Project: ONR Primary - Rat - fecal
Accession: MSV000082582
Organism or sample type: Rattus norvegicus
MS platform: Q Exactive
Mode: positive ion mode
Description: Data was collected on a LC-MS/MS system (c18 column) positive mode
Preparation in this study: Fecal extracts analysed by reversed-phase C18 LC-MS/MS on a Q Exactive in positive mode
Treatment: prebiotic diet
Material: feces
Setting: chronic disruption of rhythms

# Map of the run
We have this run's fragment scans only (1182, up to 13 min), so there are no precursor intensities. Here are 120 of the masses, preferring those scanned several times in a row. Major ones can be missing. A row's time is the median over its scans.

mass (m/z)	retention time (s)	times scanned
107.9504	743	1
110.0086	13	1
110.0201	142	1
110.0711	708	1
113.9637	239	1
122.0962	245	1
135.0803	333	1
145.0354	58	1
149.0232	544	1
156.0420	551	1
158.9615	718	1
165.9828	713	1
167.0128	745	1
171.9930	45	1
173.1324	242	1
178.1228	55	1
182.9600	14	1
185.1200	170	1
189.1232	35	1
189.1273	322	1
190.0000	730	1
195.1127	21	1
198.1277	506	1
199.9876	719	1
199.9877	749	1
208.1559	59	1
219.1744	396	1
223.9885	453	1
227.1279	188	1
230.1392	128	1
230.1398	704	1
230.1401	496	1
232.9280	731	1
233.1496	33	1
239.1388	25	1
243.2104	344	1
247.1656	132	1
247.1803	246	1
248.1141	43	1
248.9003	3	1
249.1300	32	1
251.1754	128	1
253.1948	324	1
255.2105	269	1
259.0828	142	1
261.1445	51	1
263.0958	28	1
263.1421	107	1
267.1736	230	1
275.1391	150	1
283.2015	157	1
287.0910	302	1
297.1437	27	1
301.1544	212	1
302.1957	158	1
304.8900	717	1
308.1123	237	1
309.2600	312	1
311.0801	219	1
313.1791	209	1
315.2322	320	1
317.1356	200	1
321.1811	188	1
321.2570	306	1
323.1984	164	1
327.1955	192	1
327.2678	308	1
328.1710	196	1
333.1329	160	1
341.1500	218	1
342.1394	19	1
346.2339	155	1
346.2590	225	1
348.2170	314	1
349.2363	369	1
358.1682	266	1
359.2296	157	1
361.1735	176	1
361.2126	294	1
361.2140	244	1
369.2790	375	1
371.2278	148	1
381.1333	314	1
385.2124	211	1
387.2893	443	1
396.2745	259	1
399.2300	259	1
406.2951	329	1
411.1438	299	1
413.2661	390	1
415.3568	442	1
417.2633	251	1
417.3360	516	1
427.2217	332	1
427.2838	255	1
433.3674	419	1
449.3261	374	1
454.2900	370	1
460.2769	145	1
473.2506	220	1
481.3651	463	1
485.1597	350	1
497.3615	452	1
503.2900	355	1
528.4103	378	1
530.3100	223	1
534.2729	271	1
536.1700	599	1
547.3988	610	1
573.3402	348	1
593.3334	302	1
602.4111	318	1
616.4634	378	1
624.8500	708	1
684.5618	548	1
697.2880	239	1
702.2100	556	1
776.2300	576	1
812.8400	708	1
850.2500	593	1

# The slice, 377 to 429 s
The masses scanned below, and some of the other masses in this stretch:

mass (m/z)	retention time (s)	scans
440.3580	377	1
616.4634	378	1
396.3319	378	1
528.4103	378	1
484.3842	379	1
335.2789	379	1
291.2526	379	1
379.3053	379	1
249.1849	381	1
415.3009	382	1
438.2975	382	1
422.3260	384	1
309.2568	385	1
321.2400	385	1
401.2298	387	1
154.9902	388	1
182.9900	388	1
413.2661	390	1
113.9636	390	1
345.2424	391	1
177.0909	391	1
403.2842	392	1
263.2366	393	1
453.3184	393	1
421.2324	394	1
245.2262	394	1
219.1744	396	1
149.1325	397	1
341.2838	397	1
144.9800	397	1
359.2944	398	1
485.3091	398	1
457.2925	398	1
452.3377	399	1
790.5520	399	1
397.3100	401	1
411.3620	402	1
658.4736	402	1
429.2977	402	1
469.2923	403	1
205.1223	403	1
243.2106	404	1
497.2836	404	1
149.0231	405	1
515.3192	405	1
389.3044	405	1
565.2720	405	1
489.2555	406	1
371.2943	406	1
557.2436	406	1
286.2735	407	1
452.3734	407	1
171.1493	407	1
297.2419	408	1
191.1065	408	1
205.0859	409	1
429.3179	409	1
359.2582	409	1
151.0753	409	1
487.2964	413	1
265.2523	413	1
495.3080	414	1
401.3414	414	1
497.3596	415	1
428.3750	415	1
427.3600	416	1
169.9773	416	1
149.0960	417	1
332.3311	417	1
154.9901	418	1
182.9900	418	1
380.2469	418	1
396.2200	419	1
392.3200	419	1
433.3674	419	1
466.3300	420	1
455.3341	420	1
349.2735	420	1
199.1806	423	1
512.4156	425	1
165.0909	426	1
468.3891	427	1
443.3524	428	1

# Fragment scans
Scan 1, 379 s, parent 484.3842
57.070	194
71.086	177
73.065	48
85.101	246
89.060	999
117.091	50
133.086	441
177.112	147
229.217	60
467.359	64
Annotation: Tentatively CCCCCCCCCCOCCOCCOCCOCCOCCOCCOCCO or a related isomer (C24H50O8, [M+NH4]+). Class: Organooxygen compounds.
Annotated peaks: 57.070 = C4H9+; 71.086 = C5H11+; 73.065 = C4H9O+; 85.101 = C6H13+; 89.060 = C4H9O2+; 117.091 = C6H13O2+; 133.086 = C6H13O3+; 177.112 = C8H17O4+; 229.217 = C14H29O2+; 467.359 = C24H51O8+ (NH3 lost)

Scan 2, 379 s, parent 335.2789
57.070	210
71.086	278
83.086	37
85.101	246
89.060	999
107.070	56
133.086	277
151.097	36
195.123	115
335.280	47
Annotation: Tentatively 2-[2-[2-(2-decoxyethoxy)ethoxy]ethoxy]ethanol, CCCCCCCCCCOCCOCCOCCOCCO or a related isomer (C18H38O5, [M+H]+).
Annotated peaks: 57.070 = C4H9+; 71.086 = C5H11+; 85.101 = C6H13+; 107.070 = C4H11O3+; 195.123 = C8H19O5+; 335.280 = C18H39O5+ (precursor)

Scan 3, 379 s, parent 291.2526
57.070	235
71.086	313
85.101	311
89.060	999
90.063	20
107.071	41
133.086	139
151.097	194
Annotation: Tentatively 2-[2-(2-decoxyethoxy)ethoxy]ethanol, CCCCCCCCCCOCCOCCOCCO or a related isomer (C16H34O4, [M+H]+). Class: Organooxygen compounds.
Annotated peaks: 57.070 = C4H9+; 71.086 = C5H11+; 85.101 = C6H13+; 107.071 = C4H11O3+; 151.097 = C6H15O4+

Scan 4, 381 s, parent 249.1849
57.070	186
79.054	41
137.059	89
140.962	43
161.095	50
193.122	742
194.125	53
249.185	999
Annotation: Likely 3',5'-Bis(tert-butyl)-4'-hydroxyacetophenone, CC(=O)c1cc(C(C)(C)C)c(O)c(C(C)(C)C)c1 (C16H24O2, [M+H]+).
Annotated peaks: 57.070 = C4H9+ from *C(C)(C)C; 79.054 = C6H7+; 137.059 = C8H9O2+; 161.095 = C11H13O+ (C5H12O lost); 193.122 = C12H17O2+ from *c1cc(C(C)=O)cc(C(C)(C)C)c1O; 249.185 = C16H25O2+ (precursor)
Possible structures for C16H24O2 [M+H]+ (probability): 3',5'-Bis(tert-butyl)-4'-hydroxyacetophenone, CC(=O)c1cc(C(C)(C)C)c(O)c(C(C)(C)C)c1 (75%); 1-(3,5-ditert-butyl-2-hydroxyphenyl)ethanone, CC(=O)c1cc(C(C)(C)C)cc(C(C)(C)C)c1O (3%); 7-tert-butyl-2,2,8-trimethyl-3,4-dihydrochromen-6-ol, Cc1c2c(cc(O)c1C(C)(C)C)CCC(C)(C)O2 (3%); other (19%)

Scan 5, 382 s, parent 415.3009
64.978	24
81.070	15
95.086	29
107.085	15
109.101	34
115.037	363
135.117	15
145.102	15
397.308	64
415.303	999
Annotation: Fragments with one fitting formula: 109.101 C8H13+, 95.086 C7H11+.

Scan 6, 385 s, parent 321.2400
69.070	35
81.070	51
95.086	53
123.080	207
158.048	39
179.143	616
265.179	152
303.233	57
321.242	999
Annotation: Composition C20H33O3+; not identified further.
Annotated peaks: 69.070 = C5H9+; 81.070 = C6H9+; 95.086 = C7H11+; 123.080 = C8H11O+; 179.143 = C12H19O+; 265.179 = C16H25O3+ (C4H8 lost); 303.233 = C20H31O2+ (H2O lost); 321.242 = C20H33O3+ (precursor)

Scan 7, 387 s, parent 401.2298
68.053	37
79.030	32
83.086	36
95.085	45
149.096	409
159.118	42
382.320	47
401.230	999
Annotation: Ion C22H34NaO5+, likely [M+Na]+ of C22H34O5; structure open.
Annotated peaks: 83.086 = C6H11+; 95.085 = C7H11+; 149.096 = C10H13O+; 159.118 = C12H15+; 401.230 = C22H34NaO5+ (precursor)

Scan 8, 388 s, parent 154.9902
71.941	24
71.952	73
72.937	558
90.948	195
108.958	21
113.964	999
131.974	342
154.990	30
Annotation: Likely inorganic or metal-containing ion.

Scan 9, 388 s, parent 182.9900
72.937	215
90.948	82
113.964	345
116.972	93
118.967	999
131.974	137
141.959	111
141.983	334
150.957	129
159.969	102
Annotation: Likely inorganic or metal-containing ion.

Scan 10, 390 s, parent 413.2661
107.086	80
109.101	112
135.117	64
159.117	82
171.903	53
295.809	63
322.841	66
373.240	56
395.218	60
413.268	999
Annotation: Ion C24H38NaO4+, likely [M+Na]+ of C24H38O4; structure open.

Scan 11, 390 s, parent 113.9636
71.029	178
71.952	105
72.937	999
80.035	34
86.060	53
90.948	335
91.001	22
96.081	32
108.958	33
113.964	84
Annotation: Probably not a sample metabolite as such: iron adduct ion, FeC2H4NO+.

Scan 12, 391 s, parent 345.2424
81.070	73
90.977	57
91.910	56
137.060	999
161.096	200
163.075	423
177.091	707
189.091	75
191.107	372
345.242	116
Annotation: Composition C22H33O3+; not identified further.
Annotated peaks: 81.070 = C6H9+; 137.060 = C8H9O2+; 161.096 = C11H13O+; 163.075 = C10H11O2+; 177.091 = C11H13O2+; 189.091 = C12H13O2+; 191.107 = C12H15O2+; 345.242 = C22H33O3+ (precursor)

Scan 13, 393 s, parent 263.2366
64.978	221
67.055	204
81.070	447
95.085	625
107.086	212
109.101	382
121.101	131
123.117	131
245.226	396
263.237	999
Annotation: Composition C18H31O+; not identified further.
Annotated peaks: 67.055 = C5H7+; 81.070 = C6H9+; 95.085 = C7H11+; 107.086 = C8H11+; 109.101 = C8H13+; 121.101 = C9H13+; 123.117 = C9H15+; 245.226 = C18H29+ (H2O lost); 263.237 = C18H31O+ (precursor)

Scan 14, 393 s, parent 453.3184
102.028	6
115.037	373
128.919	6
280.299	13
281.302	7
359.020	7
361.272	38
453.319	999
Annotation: Ion C24H46NaO6+, likely [M+Na]+ of C24H46O6; structure open.
Annotated peaks: 115.037 = C3H8NaO3+; 361.272 = C21H38NaO3+ (C3H8O3 lost); 453.319 = C24H46NaO6+ (precursor)

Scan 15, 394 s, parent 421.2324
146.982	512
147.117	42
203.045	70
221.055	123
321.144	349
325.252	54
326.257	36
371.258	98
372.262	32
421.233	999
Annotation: Formula C18H39O7P, ion [M+Na]+. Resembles Tri(butoxyethyl)phosphate (CCCCOCCOP(=O)(OCCOCCCC)OCCOCCCC) but not peak for peak; possibly an isomer.
Annotated peaks: 146.982 = C2H5NaO4P+; 203.045 = C6H13NaO4P+; 221.055 = C6H15NaO5P+; 321.144 = C12H27NaO6P+; 421.233 = C18H39NaO7P+ (precursor)

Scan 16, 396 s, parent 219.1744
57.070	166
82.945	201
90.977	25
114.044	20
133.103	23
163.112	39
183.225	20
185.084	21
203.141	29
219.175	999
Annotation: Composition C15H23O+; not identified further. A better scan would help confirm this.

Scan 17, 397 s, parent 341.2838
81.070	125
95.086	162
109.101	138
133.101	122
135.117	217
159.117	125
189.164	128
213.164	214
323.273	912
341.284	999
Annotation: Composition C24H37O+; not identified further.
Annotated peaks: 81.070 = C6H9+; 95.086 = C7H11+; 109.101 = C8H13+; 133.101 = C10H13+; 135.117 = C10H15+; 159.117 = C12H15+; 189.164 = C14H21+; 213.164 = C16H21+; 323.273 = C24H35+ (H2O lost); 341.284 = C24H37O+ (precursor)
Possible structures (probability): CC(CCC=O)C1CCC2C3CCC4CC(O)CCC4(C)C3=CCC12C as [M+H-H2O]+ (4%); CC(=O)CCCC1CCC2C3CC=C4CC(O)CCC4(C)C3CCC12C as [M+H-H2O]+ (3%); Lithocholic acid, CC(CCC(=O)O)C1CCC2C3CCC4CC(O)CCC4(C)C3CCC12C as [M+H-2H2O]+ (3%); other (90%)

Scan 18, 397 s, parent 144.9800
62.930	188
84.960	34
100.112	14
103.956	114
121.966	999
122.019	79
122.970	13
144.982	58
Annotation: Likely inorganic or metal-containing ion.

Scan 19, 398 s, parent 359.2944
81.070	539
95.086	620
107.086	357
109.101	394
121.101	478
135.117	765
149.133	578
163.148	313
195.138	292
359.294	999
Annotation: C24H40O3, seen as [M+H-H2O]+. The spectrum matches Lithocholic acid, CC(CCC(=O)O)C1CCC2C3CCC4CC(O)CCC4(C)C3CCC12C (MSI level 2).
Annotated peaks: 81.070 = C6H9+; 95.086 = C7H11+; 107.086 = C8H11+; 109.101 = C8H13+; 121.101 = C9H13+; 135.117 = C10H15+; 149.133 = C11H17+; 163.148 = C12H19+; 195.138 = C12H19O2+; 359.294 = C24H39O2+ (precursor)

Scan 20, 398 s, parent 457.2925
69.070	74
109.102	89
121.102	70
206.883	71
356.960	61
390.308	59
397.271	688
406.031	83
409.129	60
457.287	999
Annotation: Mass differences fit C2H4O2 to 397.271. Fragments with one fitting formula: 121.102 C9H13+, 109.102 C8H13+, 69.070 C5H9+.

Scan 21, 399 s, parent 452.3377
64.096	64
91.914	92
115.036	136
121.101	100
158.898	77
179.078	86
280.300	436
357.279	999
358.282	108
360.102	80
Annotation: Tentative composition C26H46NO5+.
Annotated peaks: 121.101 = C9H13+; 280.300 = C19H38N+; 357.279 = C24H37O2+

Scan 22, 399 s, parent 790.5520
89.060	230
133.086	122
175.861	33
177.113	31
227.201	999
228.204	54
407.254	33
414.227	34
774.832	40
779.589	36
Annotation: [M+NH4]+ of C38H76O15; probably CCCCCCCCCCCC(=O)OCCOCCOCCOCCOCCOCCOCCOCCOCCOCCOCCOCCOCCO or a near isomer.
Annotated peaks: 89.060 = C4H9O2+; 133.086 = C6H13O3+; 227.201 = C14H27O2+

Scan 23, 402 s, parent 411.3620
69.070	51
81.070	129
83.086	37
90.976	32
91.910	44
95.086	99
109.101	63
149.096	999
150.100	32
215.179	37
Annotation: Composition C29H47O+; not identified further.
Annotated peaks: 69.070 = C5H9+; 81.070 = C6H9+; 95.086 = C7H11+; 109.101 = C8H13+; 149.096 = C10H13O+

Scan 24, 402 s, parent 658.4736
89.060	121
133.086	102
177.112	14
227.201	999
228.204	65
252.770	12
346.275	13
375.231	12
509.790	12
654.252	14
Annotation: Tentatively CCCCCCCCCCCC(=O)OCCOCCOCCOCCOCCOCCOCCOCCOCCOCCO or a related isomer (C32H64O12, [M+NH4]+). Class: Fatty Acyls.
Annotated peaks: 89.060 = C4H9O2+; 133.086 = C6H13O3+; 227.201 = C14H27O2+

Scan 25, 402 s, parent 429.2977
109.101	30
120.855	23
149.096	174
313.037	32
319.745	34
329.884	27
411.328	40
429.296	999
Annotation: Fragments with one fitting formula: 149.096 C10H13O+, 109.101 C8H13+.

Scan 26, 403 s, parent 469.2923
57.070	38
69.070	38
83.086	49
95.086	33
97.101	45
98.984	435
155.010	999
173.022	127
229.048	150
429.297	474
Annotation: Probably LPG O-16:1, C22H45O8P, as [M+H]+.
Annotated peaks: 83.086 = C6H11+; 97.101 = C7H13+; 98.984 = H4O4P+; 155.010 = C3H8O5P+; 173.022 = C3H10O6P+; 229.048 = C6H14O7P+

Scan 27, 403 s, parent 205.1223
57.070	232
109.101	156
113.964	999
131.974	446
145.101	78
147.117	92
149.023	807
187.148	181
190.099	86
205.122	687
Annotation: Tentative composition C13H17O2+. Some main peaks are unassigned, so the spectrum may be mixed.

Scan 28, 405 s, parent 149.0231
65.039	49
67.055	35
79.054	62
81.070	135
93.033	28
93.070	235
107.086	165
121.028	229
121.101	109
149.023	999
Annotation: Composition C8H5O3+; not identified further. Possibly formed in the source.

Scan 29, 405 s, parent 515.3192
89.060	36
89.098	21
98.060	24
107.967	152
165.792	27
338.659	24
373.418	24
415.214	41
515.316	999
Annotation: Fragments with one fitting formula: 98.060 C5H8NO+, 89.060 C4H9O2+.

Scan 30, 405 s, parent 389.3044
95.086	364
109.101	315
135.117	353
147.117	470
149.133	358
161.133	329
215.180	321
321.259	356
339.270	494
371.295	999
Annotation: Composition C25H41O3+; not identified further.
Annotated peaks: 95.086 = C7H11+; 109.101 = C8H13+; 135.117 = C10H15+; 147.117 = C11H15+; 149.133 = C11H17+; 161.133 = C12H17+; 215.180 = C16H23+; 321.259 = C24H33+; 339.270 = C24H35O+; 371.295 = C25H39O2+ (H2O lost)

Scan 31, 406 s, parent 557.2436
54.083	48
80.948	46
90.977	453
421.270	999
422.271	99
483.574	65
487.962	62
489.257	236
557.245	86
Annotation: No annotation.

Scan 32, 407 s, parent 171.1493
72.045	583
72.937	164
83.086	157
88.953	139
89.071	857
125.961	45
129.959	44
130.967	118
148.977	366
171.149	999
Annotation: Tentatively 3-Cyclohexyl-1,1-dimethylurea, CN(C)C(=O)NC1CCCCC1 (C9H18N2O, [M+H]+).
Annotated peaks: 72.045 = C3H6NO+ (C6H13N lost); 83.086 = C6H11+ (C3H8N2O lost); 89.071 = C3H9N2O+ (C6H10 lost); 171.149 = C9H19N2O+ (precursor)
Possible structures for C9H18N2O [M+H]+ (probability): 3-Cyclohexyl-1,1-dimethylurea, CN(C)C(=O)NC1CCCCC1 (58%); other (42%)

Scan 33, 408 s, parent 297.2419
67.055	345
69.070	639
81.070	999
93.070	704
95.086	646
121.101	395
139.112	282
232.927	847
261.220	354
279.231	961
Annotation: Composition C18H33O3+; not identified further.
Annotated peaks: 67.055 = C5H7+; 69.070 = C5H9+; 81.070 = C6H9+; 93.070 = C7H9+; 95.086 = C7H11+; 121.101 = C9H13+; 139.112 = C9H15O+; 279.231 = C18H31O2+ (H2O lost)

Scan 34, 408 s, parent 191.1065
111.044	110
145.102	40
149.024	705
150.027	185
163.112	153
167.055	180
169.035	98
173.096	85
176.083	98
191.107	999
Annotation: Tentative composition C12H15O2+. A better scan would help confirm this.

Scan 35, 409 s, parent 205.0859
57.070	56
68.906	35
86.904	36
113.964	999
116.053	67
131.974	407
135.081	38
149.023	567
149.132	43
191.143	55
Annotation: Composition C12H13O3+; not identified further. Some main peaks are unassigned, so the spectrum may be mixed.

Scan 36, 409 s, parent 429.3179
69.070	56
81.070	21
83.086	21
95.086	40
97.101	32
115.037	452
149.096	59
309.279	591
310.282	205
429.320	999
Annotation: Composition C22H46NaO6+; not identified further. A better scan would help confirm this.
Annotated peaks: 69.070 = C5H9+; 95.086 = C7H11+; 97.101 = C7H13+; 115.037 = C3H8NaO3+; 149.096 = C10H13O+; 309.279 = C20H37O2+; 429.320 = C22H46NaO6+ (precursor)

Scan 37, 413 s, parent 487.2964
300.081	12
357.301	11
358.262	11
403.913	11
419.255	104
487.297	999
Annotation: Tentative composition C26H44N2NaO3S+. This ion alone may not settle the call.

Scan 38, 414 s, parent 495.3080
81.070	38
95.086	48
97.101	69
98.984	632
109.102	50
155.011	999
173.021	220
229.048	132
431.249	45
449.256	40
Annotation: Ion C24H48O8P+, likely [M+H]+ of C24H47O8P; structure open.
Annotated peaks: 95.086 = C7H11+; 97.101 = C7H13+; 98.984 = H4O4P+; 109.102 = C8H13+; 155.011 = C3H8O5P+; 173.021 = C3H10O6P+; 229.048 = C6H14O7P+

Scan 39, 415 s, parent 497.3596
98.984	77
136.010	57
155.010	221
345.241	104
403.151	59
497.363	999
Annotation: Tentative composition C30H50NaO4+. A better scan would help confirm this.
Possible structures for C30H50O4 [M+Na]+ (probability): Bryodulcosigenin, CC(CCC(O)C(C)(C)O)C1CCC2(C)C3CC=C4C(CCC(O)C4(C)C)C3(C)C(=O)CC12C (28%); other (72%)

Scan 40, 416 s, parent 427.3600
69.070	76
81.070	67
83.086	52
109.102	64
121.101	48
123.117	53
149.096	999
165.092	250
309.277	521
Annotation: Tentative composition C25H48NO4+. The selected precursor is its M+1 isotope peak.

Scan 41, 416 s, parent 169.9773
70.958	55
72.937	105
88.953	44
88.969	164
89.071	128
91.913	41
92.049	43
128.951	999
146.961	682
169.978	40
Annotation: Likely inorganic or metal-containing ion.

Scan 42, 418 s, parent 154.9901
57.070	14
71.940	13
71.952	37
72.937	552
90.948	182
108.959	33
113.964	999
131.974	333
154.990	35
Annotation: Likely inorganic or metal-containing ion.

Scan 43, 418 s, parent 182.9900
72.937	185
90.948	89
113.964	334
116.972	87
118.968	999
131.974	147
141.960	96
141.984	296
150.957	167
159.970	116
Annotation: Likely inorganic or metal-containing ion.

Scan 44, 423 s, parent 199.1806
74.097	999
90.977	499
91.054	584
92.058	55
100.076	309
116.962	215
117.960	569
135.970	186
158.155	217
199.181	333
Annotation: Tentative composition C11H23N2O+.
Annotated peaks: 74.097 = C4H12N+; 91.054 = C7H7+; 100.076 = C5H10NO+ (C6H13N lost); 158.155 = C9H20NO+ (C2H3N lost); 199.181 = C11H23N2O+ (precursor)
Possible structures for C11H22N2O [M+H]+ (probability): 3-cyclohexyl-1,1-diethylurea, CCN(CC)C(=O)NC1CCCCC1 (49%); other (51%)

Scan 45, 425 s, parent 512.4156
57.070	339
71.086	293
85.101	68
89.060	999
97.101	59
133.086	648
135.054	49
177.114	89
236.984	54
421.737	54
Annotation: Tentatively Dodecylheptaglycol, CCCCCCCCCCCCOCCOCCOCCOCCOCCOCCOCCO or a related isomer (C26H54O8, [M+NH4]+).
Annotated peaks: 57.070 = C4H9+; 71.086 = C5H11+; 85.101 = C6H13+; 89.060 = C4H9O2+; 97.101 = C7H13+; 133.086 = C6H13O3+

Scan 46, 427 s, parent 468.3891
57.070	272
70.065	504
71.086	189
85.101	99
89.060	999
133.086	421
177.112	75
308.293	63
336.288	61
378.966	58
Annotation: Tentative composition C24H54NO7+.
Annotated peaks: 57.070 = C4H9+; 71.086 = C5H11+; 85.101 = C6H13+; 336.288 = C21H38NO2+

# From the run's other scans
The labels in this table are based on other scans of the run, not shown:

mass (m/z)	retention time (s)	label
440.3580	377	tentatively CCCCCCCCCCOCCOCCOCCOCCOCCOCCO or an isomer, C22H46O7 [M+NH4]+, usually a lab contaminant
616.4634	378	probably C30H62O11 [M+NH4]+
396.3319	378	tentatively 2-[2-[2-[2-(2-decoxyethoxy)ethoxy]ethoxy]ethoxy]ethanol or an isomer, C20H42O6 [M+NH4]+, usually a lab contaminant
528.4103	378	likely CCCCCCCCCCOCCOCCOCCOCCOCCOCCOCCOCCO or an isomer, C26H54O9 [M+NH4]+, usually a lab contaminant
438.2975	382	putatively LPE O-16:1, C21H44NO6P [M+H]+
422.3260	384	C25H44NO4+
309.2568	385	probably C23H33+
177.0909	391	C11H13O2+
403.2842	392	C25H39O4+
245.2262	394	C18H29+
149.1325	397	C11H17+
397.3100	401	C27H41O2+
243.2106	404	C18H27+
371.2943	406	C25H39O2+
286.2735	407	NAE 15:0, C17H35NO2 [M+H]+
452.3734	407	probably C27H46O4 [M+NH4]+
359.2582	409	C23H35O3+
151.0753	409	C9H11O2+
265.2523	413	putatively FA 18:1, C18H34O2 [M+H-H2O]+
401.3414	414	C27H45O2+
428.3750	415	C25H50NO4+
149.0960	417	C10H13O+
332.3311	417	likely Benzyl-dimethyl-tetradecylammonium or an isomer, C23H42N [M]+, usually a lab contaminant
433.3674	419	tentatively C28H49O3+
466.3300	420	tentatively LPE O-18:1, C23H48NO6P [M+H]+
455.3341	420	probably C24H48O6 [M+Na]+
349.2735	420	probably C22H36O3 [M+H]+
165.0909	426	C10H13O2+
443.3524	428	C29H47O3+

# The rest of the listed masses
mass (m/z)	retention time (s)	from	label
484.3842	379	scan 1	tentatively CCCCCCCCCCOCCOCCOCCOCCOCCOCCOCCO or an isomer, C24H50O8 [M+NH4]+, usually a lab contaminant
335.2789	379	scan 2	tentatively 2-[2-[2-(2-decoxyethoxy)ethoxy]ethoxy]ethanol or an isomer, C18H38O5 [M+H]+, usually a lab contaminant
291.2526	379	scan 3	tentatively 2-[2-(2-decoxyethoxy)ethoxy]ethanol or an isomer, C16H34O4 [M+H]+, usually a lab contaminant
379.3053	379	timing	probably [M+H]+ of the molecule that gives 396.3319 (C20H42O6), usually a lab contaminant
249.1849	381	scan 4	likely 3',5'-Bis(tert-butyl)-4'-hydroxyacetophenone, C16H24O2 [M+H]+, usually a lab contaminant
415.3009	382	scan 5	unknown
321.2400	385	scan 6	C20H33O3+
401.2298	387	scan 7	probably C22H34O5 [M+Na]+
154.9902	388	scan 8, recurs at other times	probably an inorganic or metal-containing ion (perhaps background, or a peak's tail)
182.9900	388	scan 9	probably an inorganic or metal-containing ion
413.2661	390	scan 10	probably C24H38O4 [M+Na]+
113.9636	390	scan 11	probably an iron adduct ion
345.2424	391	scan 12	C22H33O3+
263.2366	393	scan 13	C18H31O+
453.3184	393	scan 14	probably C24H46O6 [M+Na]+
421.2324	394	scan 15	tentatively Tri(butoxyethyl)phosphate or an isomer, C18H39O7P [M+Na]+, usually a lab contaminant
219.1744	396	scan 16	probably C15H23O+
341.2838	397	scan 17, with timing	probably [M+H-2H2O]+ of the molecule that gives 359.2944 (putatively Lithocholic acid)
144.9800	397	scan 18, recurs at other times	probably an inorganic or metal-containing ion (perhaps background, or a peak's tail)
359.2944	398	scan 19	putatively Lithocholic acid, C24H40O3 [M+H-H2O]+
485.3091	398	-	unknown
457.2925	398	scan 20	unknown
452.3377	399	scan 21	tentatively C26H46NO5+
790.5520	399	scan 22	likely CCCCCCCCCCCC(=O)OCCOCCOCCOCCOCCOCCOCCOCCOCCOCCOCCOCCOCCO or an isomer, C38H76O15 [M+NH4]+, usually a lab contaminant
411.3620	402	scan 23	C29H47O+
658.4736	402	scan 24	tentatively CCCCCCCCCCCC(=O)OCCOCCOCCOCCOCCOCCOCCOCCOCCOCCO or an isomer, C32H64O12 [M+NH4]+, usually a lab contaminant
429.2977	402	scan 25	unknown
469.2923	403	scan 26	likely LPG O-16:1, C22H45O8P [M+H]+
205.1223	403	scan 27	tentatively C13H17O2+ (the spectrum may be mixed)
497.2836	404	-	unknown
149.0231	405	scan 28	probably C8H5O3+
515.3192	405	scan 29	unknown
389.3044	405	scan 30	C25H41O3+
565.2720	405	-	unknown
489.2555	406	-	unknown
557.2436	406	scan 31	unknown
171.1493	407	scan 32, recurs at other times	tentatively 3-Cyclohexyl-1,1-dimethylurea, C9H18N2O [M+H]+ (perhaps background, or a peak's tail)
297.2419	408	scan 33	C18H33O3+
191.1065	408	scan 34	tentatively C12H15O2+
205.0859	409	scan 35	probably C12H13O3+ (the spectrum may be mixed)
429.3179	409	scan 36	probably C22H46NaO6+
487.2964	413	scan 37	tentatively C26H44N2NaO3S+
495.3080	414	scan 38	probably C24H47O8P [M+H]+
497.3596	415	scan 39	tentatively C30H50NaO4+
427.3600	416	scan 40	perhaps an isotope peak of C25H48NO4+
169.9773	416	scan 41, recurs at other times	probably an inorganic or metal-containing ion (perhaps background, or a peak's tail)
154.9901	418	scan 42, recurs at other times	probably an inorganic or metal-containing ion (perhaps background, or a peak's tail)
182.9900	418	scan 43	probably an inorganic or metal-containing ion
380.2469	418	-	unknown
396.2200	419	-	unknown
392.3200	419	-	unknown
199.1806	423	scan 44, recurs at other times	tentatively C11H23N2O+ (perhaps background, or a peak's tail)
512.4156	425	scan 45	tentatively Dodecylheptaglycol or an isomer, C26H54O8 [M+NH4]+, usually a lab contaminant
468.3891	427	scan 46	tentatively C24H54NO7+

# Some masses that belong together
- At 378 s, 2 masses probably come from one molecule, tentatively 2-[2-[2-[2-(2-decoxyethoxy)ethoxy]ethoxy]ethoxy]ethanol or an isomer (C20H42O6), usually a lab contaminant: 396.3319 [M+NH4]+ and 379.3053 [M+H]+.
- At 398 s, 2 masses probably come from one molecule, putatively Lithocholic acid (C24H40O3): 359.2944 [M+H-H2O]+ and 341.2838 [M+H-2H2O]+.